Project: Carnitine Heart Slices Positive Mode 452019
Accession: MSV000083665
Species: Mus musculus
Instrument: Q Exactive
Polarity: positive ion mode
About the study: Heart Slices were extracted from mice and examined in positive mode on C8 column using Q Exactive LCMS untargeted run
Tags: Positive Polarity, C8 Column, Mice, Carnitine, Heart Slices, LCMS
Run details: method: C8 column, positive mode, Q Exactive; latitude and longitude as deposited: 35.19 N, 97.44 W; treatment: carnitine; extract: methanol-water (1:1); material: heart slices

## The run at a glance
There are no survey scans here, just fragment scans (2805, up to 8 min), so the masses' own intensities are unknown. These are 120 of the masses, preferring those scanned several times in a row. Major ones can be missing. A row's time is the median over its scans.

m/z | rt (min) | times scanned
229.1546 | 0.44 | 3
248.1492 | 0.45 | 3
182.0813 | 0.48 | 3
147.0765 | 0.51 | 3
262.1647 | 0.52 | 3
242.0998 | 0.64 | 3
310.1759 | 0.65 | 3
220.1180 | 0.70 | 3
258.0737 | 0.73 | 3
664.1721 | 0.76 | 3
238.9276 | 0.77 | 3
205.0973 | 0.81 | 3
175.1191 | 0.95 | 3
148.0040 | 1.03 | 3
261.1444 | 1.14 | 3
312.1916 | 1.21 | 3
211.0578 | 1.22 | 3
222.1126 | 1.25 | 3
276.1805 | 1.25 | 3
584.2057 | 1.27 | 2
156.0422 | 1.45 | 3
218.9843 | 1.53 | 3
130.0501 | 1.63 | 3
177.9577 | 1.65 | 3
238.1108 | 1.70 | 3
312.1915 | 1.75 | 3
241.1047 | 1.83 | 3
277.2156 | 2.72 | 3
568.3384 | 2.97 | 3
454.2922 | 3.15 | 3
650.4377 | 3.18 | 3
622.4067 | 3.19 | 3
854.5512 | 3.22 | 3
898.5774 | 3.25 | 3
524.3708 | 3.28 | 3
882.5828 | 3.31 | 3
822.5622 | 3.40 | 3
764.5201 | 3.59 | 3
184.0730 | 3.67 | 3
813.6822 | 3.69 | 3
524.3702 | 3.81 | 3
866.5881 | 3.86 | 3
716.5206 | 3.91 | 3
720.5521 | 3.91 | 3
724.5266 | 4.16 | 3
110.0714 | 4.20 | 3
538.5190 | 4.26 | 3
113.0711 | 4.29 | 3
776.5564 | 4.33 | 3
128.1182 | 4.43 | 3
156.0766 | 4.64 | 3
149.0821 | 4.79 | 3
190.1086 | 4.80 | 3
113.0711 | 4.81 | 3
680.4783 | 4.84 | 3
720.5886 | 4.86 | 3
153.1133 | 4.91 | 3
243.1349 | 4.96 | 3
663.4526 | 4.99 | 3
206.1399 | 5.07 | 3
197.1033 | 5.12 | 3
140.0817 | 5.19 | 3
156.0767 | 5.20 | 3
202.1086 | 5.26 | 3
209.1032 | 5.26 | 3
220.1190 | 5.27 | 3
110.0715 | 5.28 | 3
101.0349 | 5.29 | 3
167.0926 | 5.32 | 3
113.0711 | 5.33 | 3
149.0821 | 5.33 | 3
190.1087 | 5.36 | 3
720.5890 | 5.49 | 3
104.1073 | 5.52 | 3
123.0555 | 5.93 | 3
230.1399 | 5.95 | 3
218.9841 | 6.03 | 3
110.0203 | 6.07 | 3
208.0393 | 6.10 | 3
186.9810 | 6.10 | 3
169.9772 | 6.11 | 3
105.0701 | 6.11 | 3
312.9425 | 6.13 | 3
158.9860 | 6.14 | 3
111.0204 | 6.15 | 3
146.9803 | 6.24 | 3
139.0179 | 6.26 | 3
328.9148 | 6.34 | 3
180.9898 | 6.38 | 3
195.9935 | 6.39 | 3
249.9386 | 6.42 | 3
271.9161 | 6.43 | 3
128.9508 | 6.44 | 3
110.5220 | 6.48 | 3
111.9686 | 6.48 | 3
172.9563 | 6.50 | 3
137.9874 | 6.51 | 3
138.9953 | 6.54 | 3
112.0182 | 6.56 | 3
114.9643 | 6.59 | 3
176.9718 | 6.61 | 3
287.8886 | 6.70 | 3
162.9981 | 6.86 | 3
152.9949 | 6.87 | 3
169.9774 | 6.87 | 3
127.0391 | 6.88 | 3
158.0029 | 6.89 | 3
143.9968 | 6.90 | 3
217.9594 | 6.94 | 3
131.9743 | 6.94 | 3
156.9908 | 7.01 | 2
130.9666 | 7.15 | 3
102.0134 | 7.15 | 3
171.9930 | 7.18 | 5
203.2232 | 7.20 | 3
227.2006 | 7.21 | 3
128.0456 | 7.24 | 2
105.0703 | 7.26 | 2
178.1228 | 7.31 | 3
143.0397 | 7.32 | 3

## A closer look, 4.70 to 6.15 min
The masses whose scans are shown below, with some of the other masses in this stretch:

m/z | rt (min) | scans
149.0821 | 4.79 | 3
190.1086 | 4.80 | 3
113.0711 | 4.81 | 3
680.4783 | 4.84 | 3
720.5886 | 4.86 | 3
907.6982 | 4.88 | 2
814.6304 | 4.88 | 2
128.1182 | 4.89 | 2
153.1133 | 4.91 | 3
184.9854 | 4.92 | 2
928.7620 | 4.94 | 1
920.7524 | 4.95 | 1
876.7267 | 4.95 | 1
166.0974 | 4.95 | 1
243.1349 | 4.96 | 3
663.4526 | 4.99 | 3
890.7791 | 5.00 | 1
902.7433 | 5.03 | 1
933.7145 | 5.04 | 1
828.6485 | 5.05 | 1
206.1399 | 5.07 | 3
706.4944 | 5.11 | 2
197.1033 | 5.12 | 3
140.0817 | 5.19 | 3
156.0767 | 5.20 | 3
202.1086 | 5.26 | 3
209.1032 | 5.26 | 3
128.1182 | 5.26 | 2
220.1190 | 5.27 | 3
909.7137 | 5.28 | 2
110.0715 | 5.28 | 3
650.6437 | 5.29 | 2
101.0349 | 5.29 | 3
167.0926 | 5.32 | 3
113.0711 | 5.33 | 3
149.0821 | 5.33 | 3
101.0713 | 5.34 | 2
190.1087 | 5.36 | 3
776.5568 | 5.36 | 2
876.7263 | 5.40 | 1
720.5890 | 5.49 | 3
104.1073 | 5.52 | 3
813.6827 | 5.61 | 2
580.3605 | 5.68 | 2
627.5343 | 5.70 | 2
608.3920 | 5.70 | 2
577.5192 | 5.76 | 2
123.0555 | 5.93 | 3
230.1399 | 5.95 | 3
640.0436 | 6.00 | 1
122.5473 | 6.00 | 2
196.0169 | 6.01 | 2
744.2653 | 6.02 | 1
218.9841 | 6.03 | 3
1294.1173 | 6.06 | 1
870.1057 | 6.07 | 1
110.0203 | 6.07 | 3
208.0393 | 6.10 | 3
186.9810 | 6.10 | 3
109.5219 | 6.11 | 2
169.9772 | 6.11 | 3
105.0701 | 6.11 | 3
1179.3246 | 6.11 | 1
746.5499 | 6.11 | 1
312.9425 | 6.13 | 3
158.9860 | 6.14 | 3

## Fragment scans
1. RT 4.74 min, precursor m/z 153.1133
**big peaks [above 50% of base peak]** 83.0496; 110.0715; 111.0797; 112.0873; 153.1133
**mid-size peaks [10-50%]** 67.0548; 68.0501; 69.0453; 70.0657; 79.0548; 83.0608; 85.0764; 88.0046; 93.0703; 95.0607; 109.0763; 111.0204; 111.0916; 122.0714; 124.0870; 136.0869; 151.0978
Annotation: Ion formula C7H13N4+; adduct and structure open. Estimated probability 0.97.
Annotated peaks: 153.1133 = precursor; 136.0869 = C7H10N3+; 124.0870 = C6H10N3+; 122.0714 = C6H8N3+; 112.0873 = C5H10N3+; 111.0916 = C6H11N2+; 110.0715 = C5H8N3+; 109.0763 = C6H9N2+; 95.0607 = C5H7N2+; 85.0764 = C4H9N2+; 83.0608 = C4H7N2+; 70.0657 = C4H8N+; 69.0453 = C3H5N2+; 68.0501 = C4H6N+; 67.0548 = C5H7+

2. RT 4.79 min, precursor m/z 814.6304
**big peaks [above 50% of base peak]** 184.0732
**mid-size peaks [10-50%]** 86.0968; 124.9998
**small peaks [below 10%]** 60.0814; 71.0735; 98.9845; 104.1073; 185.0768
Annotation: Lipid: PC 38:2 (C46H88NO8P, [M+H]+).
Annotated peaks: 124.9998 = C2H6O4P+; 86.0968 = C5H12N+; 60.0814 = C3H10N+

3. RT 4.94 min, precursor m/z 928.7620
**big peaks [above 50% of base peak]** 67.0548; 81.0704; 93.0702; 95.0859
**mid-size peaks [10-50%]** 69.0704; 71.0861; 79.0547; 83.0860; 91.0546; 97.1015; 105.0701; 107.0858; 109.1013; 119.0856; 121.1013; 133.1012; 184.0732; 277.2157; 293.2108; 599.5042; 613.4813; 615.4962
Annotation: Tentative composition C57H102NO8+.
Annotated peaks: 613.4813 = C39H65O5+; 599.5042 = C39H67O4+; 293.2108 = C18H29O3+; 277.2157 = C18H29O2+; 133.1012 = C10H13+; 121.1013 = C9H13+; 119.0856 = C9H11+; 109.1013 = C8H13+; 107.0858 = C8H11+; 105.0701 = C8H9+; 97.1015 = C7H13+; 95.0859 = C7H11+; 93.0702 = C7H9+; 91.0546 = C7H7+; 83.0860 = C6H11+; 81.0704 = C6H9+; 79.0547 = C6H7+; 71.0861 = C5H11+; 69.0704 = C5H9+; 67.0548 = C5H7+

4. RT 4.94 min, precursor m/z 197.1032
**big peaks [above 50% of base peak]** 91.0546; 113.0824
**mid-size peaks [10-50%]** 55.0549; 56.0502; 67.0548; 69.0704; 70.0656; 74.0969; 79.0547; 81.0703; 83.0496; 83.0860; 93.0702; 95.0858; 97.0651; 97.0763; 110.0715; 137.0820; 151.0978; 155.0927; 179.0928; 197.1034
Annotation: Likely formula C8H12N4O2 ([M+H]+, ion C8H13N4O2+). This scan alone may not settle the call. Estimated probability 0.84.
Annotated peaks: 197.1034 = precursor; 179.0928 = C8H11N4O+; 155.0927 = C6H11N4O+; 151.0978 = C7H11N4+; 137.0820 = C6H9N4+; 113.0824 = C4H9N4+; 110.0715 = C5H8N3+; 97.0763 = C5H9N2+; 97.0651 = C6H9O+; 83.0860 = C6H11+; 83.0496 = C5H7O+; 81.0703 = C6H9+; 79.0547 = C6H7+; 70.0656 = C4H8N+; 69.0704 = C5H9+; 67.0548 = C5H7+; 56.0502 = C3H6N+; 55.0549 = C4H7+

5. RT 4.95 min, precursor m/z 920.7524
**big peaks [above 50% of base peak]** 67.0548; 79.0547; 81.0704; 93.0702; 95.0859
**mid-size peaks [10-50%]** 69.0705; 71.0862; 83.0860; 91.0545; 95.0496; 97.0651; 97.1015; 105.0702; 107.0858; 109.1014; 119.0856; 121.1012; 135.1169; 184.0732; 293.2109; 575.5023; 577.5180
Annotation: Small ions: 135.1169 C10H15+, 121.1012 C9H13+, 119.0856 C9H11+, 109.1014 C8H13+, 107.0858 C8H11+, 105.0702 C8H9+, 97.1015 C7H13+, 97.0651 C6H9O+, 95.0859 C7H11+, 95.0496 C6H7O+, 93.0702 C7H9+, 91.0545 C7H7+, 83.0860 C6H11+, 81.0704 C6H9+, 79.0547 C6H7+, 71.0862 C5H11+, 69.0705 C5H9+, 67.0548 C5H7+.

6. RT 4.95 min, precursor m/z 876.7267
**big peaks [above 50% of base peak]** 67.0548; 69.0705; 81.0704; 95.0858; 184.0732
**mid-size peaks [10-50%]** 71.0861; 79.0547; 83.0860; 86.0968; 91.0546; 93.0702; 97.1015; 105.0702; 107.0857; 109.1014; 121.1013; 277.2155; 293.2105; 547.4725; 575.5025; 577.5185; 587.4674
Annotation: Small ions: 121.1013 C9H13+, 109.1014 C8H13+, 107.0857 C8H11+, 105.0702 C8H9+, 97.1015 C7H13+, 95.0858 C7H11+, 93.0702 C7H9+, 91.0546 C7H7+, 86.0968 C5H12N+, 83.0860 C6H11+, 81.0704 C6H9+, 79.0547 C6H7+, 71.0861 C5H11+, 69.0705 C5H9+, 67.0548 C5H7+.

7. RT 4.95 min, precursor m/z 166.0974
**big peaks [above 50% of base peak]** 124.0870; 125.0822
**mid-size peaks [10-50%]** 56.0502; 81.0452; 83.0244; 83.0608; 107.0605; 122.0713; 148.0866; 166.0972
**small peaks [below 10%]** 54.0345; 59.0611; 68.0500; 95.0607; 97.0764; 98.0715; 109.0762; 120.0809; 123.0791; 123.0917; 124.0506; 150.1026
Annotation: Tentative composition C8H12N3O+. Estimated probability 0.54.
Annotated peaks: 166.0972 = precursor; 148.0866 = C8H10N3+; 124.0870 = C6H10N3+; 124.0506 = C5H6N3O+; 123.0917 = C7H11N2+; 122.0713 = C6H8N3+; 109.0762 = C6H9N2+; 107.0605 = C6H7N2+; 98.0715 = C4H8N3+; 97.0764 = C5H9N2+; 95.0607 = C5H7N2+; 83.0608 = C4H7N2+; 83.0244 = C3H3N2O+; 81.0452 = C4H5N2+; 68.0500 = C4H6N+; 59.0611 = C2H7N2+; 56.0502 = C3H6N+; 54.0345 = C3H4N+

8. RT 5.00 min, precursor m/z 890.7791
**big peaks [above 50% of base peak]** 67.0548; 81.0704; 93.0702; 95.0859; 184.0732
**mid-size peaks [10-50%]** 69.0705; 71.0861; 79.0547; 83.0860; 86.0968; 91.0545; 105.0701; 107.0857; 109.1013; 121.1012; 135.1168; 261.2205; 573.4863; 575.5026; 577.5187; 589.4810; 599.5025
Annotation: Small ions: 135.1168 C10H15+, 121.1012 C9H13+, 109.1013 C8H13+, 107.0857 C8H11+, 105.0701 C8H9+, 95.0859 C7H11+, 93.0702 C7H9+, 91.0545 C7H7+, 86.0968 C5H12N+, 83.0860 C6H11+, 81.0704 C6H9+, 79.0547 C6H7+, 71.0861 C5H11+, 69.0705 C5H9+, 67.0548 C5H7+.

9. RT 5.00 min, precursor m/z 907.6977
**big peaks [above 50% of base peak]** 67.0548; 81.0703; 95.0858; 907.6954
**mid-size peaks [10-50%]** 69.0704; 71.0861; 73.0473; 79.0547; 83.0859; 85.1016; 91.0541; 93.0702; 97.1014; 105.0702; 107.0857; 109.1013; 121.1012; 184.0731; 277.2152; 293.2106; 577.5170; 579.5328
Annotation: Small ions: 121.1012 C9H13+, 109.1013 C8H13+, 107.0857 C8H11+, 105.0702 C8H9+, 97.1014 C7H13+, 95.0858 C7H11+, 93.0702 C7H9+, 91.0541 C7H7+, 85.1016 C6H13+, 83.0859 C6H11+, 81.0703 C6H9+, 79.0547 C6H7+, 71.0861 C5H11+, 69.0704 C5H9+, 67.0548 C5H7+.

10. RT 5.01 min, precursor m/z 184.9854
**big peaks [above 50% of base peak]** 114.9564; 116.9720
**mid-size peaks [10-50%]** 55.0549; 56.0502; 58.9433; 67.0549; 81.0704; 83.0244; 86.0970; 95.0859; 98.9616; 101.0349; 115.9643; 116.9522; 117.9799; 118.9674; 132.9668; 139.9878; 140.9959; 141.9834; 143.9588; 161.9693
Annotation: Likely inorganic or metal-containing ion. This scan alone may not settle the call. Estimated probability 0.78.

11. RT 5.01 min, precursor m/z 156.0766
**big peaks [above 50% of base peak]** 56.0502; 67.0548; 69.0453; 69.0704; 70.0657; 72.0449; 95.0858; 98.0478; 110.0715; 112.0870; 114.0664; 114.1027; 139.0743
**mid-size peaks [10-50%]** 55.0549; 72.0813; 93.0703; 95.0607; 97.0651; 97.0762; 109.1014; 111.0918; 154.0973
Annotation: Likely formula C6H9N3O2 ([M+H]+, ion C6H10N3O2+). Estimated probability 0.75.
Annotated peaks: 139.0743 = C6H9N3O+•; 114.0664 = C4H8N3O+; 112.0870 = C5H10N3+; 110.0715 = C5H8N3+; 97.0762 = C5H9N2+; 95.0607 = C5H7N2+; 72.0813 = C4H10N+; 72.0449 = C3H6NO+; 70.0657 = C4H8N+; 69.0704 = C5H9+; 69.0453 = C3H5N2+; 67.0548 = C5H7+; 56.0502 = C3H6N+; 55.0549 = C4H7+

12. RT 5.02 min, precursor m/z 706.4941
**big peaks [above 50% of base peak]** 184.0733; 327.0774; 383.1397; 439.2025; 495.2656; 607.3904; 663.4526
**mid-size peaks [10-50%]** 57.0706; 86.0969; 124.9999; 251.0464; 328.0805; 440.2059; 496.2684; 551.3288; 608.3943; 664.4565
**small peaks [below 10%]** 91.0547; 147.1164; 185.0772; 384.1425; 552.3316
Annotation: Small ions: 147.1164 C11H15+, 91.0547 C7H7+, 86.0969 C5H12N+, 57.0706 C4H9+.

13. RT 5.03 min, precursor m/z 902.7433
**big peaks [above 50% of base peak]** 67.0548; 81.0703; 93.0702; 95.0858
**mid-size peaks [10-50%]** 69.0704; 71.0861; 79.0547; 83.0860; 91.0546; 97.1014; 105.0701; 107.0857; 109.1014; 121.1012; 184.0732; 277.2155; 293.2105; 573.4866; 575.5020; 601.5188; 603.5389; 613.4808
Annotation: Small ions: 121.1012 C9H13+, 109.1014 C8H13+, 107.0857 C8H11+, 105.0701 C8H9+, 97.1014 C7H13+, 95.0858 C7H11+, 93.0702 C7H9+, 91.0546 C7H7+, 83.0860 C6H11+, 81.0703 C6H9+, 79.0547 C6H7+, 71.0861 C5H11+, 69.0704 C5H9+, 67.0548 C5H7+.

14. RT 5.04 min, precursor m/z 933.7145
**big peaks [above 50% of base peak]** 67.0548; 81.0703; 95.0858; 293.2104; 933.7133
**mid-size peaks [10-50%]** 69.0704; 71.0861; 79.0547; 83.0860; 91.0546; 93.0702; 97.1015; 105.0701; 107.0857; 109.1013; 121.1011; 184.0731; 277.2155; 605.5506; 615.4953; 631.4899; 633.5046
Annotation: Tentative composition C57H98NaO8+.
Annotated peaks: 631.4899 = C37H68NaO6+; 615.4953 = C37H68NaO5+; 293.2104 = C16H30NaO3+; 277.2155 = C16H30NaO2+; 121.1011 = C9H13+; 109.1013 = C8H13+; 107.0857 = C8H11+; 105.0701 = C8H9+; 97.1015 = C7H13+; 95.0858 = C7H11+; 93.0702 = C7H9+; 91.0546 = C7H7+; 83.0860 = C6H11+; 81.0703 = C6H9+; 79.0547 = C6H7+; 71.0861 = C5H11+; 69.0704 = C5H9+; 67.0548 = C5H7+

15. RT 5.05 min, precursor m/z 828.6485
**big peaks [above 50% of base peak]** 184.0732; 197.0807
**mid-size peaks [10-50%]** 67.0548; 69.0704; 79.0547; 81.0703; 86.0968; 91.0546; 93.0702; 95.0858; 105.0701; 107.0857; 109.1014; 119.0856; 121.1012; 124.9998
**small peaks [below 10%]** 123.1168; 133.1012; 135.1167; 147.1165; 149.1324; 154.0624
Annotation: Likely formula C47H90NO8P ([M+H]+, ion C47H91NO8P+). Estimated probability 0.86. Class: Glycerophospholipids. This scan alone may not settle the call.
Annotated peaks: 197.0807 = C10H13O4+; 154.0624 = C4H13NO3P+; 149.1324 = C11H17+; 147.1165 = C11H15+; 135.1167 = C10H15+; 133.1012 = C10H13+; 124.9998 = C2H6O4P+; 123.1168 = C9H15+; 121.1012 = C9H13+; 119.0856 = C9H11+; 109.1014 = C8H13+; 107.0857 = C8H11+; 105.0701 = C8H9+; 95.0858 = C7H11+; 93.0702 = C7H9+; 91.0546 = C7H7+; 86.0968 = C5H12N+; 81.0703 = C6H9+; 79.0547 = C6H7+; 69.0704 = C5H9+; 67.0548 = C5H7+

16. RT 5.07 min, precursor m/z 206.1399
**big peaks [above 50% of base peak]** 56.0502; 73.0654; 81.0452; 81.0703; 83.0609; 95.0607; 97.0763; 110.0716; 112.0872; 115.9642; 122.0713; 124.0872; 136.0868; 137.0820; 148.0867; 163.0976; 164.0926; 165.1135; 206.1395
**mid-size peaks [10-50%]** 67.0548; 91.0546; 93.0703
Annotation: Tentative composition C10H16N5+. Estimated probability 0.68.
Annotated peaks: 206.1395 = precursor; 165.1135 = C8H13N4+; 164.0926 = C7H10N5+; 163.0976 = C8H11N4+; 148.0867 = C8H10N3+; 137.0820 = C6H9N4+; 136.0868 = C7H10N3+; 124.0872 = C6H10N3+; 122.0713 = C6H8N3+; 112.0872 = C5H10N3+; 110.0716 = C5H8N3+; 97.0763 = C5H9N2+; 95.0607 = C5H7N2+; 93.0703 = C7H9+; 91.0546 = C7H7+; 83.0609 = C4H7N2+; 81.0703 = C6H9+; 81.0452 = C4H5N2+; 67.0548 = C5H7+; 56.0502 = C3H6N+

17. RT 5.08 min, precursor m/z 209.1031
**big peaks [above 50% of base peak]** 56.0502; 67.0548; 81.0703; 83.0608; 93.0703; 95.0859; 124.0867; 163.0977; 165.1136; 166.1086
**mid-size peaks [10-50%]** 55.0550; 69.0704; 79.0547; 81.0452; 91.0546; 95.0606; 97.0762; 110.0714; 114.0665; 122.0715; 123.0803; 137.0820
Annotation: Ion formula C9H13N4O2+; adduct and structure open. This scan alone may not settle the call. Estimated probability 0.97.
Structure candidates for C9H14N4O3 [M+H-H2O]+, most likely first: 20% Carnosine, NCCC(=O)NC(Cc1cnc[nH]1)C(=O)O; 80% not listed
Annotated peaks: 165.1136 = C8H13N4+; 163.0977 = C8H11N4+; 137.0820 = C6H9N4+; 124.0867 = C6H10N3+; 122.0715 = C6H8N3+; 114.0665 = C4H8N3O+; 110.0714 = C5H8N3+; 97.0762 = C5H9N2+; 95.0859 = C7H11+; 95.0606 = C5H7N2+; 93.0703 = C7H9+; 91.0546 = C7H7+; 83.0608 = C4H7N2+; 81.0703 = C6H9+; 81.0452 = C4H5N2+; 79.0547 = C6H7+; 69.0704 = C5H9+; 67.0548 = C5H7+; 56.0502 = C3H6N+; 55.0550 = C4H7+

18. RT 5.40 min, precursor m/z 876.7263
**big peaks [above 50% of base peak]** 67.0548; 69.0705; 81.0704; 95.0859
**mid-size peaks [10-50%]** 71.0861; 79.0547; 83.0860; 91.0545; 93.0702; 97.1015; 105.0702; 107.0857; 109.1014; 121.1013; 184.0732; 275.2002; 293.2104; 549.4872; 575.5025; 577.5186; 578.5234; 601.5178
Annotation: Small ions: 121.1013 C9H13+, 109.1014 C8H13+, 107.0857 C8H11+, 105.0702 C8H9+, 97.1015 C7H13+, 95.0859 C7H11+, 93.0702 C7H9+, 91.0545 C7H7+, 83.0860 C6H11+, 81.0704 C6H9+, 79.0547 C6H7+, 71.0861 C5H11+, 69.0705 C5H9+, 67.0548 C5H7+.

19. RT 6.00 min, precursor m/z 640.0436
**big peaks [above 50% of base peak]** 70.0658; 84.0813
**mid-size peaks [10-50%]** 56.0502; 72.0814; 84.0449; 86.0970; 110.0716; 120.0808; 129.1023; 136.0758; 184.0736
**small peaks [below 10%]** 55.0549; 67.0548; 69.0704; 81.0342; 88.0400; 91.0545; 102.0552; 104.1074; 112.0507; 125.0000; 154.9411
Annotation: Small ions: 120.0808 C8H10N+, 110.0716 C5H8N3+, 104.1074 C5H14NO+, 102.0552 C4H8NO2+, 91.0545 C7H7+, 88.0400 C3H6NO2+, 86.0970 C5H12N+, 84.0813 C5H10N+, 84.0449 C4H6NO+, 81.0342 C5H5O+, 72.0814 C4H10N+, 70.0658 C4H8N+, 69.0704 C5H9+, 67.0548 C5H7+, 56.0502 C3H6N+, 55.0549 C4H7+.

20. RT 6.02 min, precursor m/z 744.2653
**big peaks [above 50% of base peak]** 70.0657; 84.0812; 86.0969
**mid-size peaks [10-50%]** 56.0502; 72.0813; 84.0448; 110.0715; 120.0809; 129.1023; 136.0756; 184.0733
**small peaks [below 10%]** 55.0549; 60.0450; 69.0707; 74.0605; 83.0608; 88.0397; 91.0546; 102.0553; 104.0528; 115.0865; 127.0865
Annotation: Candidate ion formulas, none certain: C28H46N3O20+ 0.12. Small ions: 120.0809 C8H10N+, 110.0715 C5H8N3+, 102.0553 C4H8NO2+, 86.0969 C5H12N+, 84.0812 C5H10N+, 84.0448 C4H6NO+, 72.0813 C4H10N+, 70.0657 C4H8N+, 69.0707 C5H9+, 56.0502 C3H6N+, 55.0549 C4H7+.

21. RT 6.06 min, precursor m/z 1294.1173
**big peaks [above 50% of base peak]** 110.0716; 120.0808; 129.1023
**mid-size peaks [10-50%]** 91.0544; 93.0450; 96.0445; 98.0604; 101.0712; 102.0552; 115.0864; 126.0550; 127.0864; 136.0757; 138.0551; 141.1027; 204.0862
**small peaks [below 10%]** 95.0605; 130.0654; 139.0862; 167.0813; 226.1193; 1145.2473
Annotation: Small ions: 141.1027 C7H13N2O+, 130.0654 C9H8N+, 120.0808 C8H10N+, 115.0864 C5H11N2O+, 110.0716 C5H8N3+, 102.0552 C4H8NO2+, 101.0712 C4H9N2O+, 98.0604 C5H8NO+, 95.0605 C5H7N2+, 93.0450 C5H5N2+, 91.0544 C7H7+.

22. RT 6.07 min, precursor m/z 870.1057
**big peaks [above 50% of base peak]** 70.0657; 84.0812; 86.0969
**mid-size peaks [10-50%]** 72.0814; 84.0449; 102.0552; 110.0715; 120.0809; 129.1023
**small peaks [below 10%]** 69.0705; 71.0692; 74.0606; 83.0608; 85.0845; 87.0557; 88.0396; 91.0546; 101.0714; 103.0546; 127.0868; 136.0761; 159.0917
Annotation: Small ions: 159.0917 C10H11N2+, 136.0761 C8H10NO+, 120.0809 C8H10N+, 110.0715 C5H8N3+, 102.0552 C4H8NO2+, 101.0714 C4H9N2O+, 88.0396 C3H6NO2+, 87.0557 C3H7N2O+, 86.0969 C5H12N+, 84.0812 C5H10N+, 84.0449 C4H6NO+, 83.0608 C4H7N2+, 74.0606 C3H8NO+, 72.0814 C4H10N+, 70.0657 C4H8N+, 69.0705 C5H9+.

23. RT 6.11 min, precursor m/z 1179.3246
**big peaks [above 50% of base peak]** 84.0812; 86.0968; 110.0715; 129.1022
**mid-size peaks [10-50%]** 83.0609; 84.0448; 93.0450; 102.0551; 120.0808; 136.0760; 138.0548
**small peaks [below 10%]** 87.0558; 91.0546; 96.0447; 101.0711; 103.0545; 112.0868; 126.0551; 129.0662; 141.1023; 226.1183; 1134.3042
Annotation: Small ions: 136.0760 C8H10NO+, 120.0808 C8H10N+, 110.0715 C5H8N3+, 103.0545 C8H7+, 102.0551 C4H8NO2+, 101.0711 C4H9N2O+, 96.0447 C5H6NO+, 93.0450 C5H5N2+, 91.0546 C7H7+, 86.0968 C5H12N+, 84.0812 C5H10N+, 84.0448 C4H6NO+, 83.0609 C4H7N2+.

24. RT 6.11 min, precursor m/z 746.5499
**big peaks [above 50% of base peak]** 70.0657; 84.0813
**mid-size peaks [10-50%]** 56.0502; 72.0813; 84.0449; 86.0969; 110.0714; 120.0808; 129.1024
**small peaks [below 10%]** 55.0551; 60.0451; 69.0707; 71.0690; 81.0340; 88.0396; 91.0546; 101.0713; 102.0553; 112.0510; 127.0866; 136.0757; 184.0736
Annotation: Small ions: 120.0808 C8H10N+, 110.0714 C5H8N3+, 102.0553 C4H8NO2+, 86.0969 C5H12N+, 84.0813 C5H10N+, 84.0449 C4H6NO+, 72.0813 C4H10N+, 70.0657 C4H8N+, 56.0502 C3H6N+.

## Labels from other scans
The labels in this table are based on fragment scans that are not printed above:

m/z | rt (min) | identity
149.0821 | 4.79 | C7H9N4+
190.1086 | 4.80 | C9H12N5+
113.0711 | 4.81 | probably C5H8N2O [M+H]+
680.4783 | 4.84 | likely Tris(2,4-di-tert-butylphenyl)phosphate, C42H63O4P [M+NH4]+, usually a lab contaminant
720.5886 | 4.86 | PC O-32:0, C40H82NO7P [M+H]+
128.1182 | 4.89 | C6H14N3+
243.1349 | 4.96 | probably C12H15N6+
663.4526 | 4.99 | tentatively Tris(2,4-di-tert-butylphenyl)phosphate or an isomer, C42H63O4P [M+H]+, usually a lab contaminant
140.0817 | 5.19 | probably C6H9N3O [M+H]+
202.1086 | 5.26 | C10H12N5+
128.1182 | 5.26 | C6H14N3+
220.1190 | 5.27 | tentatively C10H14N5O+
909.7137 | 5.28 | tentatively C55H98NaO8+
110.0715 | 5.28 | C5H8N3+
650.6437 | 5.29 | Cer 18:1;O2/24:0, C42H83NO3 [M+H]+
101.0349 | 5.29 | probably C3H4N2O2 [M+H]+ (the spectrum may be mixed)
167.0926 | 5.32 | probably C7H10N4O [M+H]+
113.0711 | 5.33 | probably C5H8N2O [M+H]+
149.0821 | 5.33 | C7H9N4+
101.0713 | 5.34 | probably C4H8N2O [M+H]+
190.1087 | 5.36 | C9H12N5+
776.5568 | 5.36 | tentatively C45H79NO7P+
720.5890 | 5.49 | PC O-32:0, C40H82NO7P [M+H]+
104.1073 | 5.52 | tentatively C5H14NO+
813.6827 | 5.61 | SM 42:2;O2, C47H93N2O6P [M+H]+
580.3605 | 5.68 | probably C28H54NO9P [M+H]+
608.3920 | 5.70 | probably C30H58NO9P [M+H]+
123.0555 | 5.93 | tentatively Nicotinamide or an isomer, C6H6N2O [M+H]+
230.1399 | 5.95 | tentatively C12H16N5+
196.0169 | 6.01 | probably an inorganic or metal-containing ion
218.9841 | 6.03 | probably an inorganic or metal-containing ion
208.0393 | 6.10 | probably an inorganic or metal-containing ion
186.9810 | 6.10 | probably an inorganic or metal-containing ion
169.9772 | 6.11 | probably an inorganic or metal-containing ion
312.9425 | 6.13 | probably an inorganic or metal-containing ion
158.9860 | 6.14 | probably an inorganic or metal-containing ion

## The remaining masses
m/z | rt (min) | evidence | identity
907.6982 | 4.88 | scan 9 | unknown
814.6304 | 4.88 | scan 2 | PC 38:2, C46H88NO8P [M+H]+
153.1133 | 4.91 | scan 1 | C7H13N4+
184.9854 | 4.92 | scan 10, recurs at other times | probably an inorganic or metal-containing ion (perhaps background, or a peak's tail)
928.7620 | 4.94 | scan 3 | tentatively C57H102NO8+
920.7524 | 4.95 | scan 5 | unknown
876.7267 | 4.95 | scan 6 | unknown
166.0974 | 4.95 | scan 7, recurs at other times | tentatively C8H12N3O+ (perhaps background, or a peak's tail)
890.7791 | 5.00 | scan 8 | unknown
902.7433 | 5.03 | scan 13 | unknown
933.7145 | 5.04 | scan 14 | tentatively C57H98NaO8+
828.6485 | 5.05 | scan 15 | probably C47H90NO8P [M+H]+
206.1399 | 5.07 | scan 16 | tentatively C10H16N5+
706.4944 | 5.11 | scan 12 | unknown
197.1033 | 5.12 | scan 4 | probably C8H12N4O2 [M+H]+
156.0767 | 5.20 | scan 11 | probably C6H9N3O2 [M+H]+
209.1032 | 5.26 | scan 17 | probably C9H13N4O2+
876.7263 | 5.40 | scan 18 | unknown
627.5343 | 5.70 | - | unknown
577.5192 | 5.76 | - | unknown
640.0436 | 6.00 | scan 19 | unknown
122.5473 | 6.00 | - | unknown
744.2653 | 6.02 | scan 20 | unknown
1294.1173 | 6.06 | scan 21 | unknown
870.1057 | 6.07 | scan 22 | unknown
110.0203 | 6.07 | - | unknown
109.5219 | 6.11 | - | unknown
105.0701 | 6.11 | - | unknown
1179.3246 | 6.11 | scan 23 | unknown
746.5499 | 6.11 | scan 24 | unknown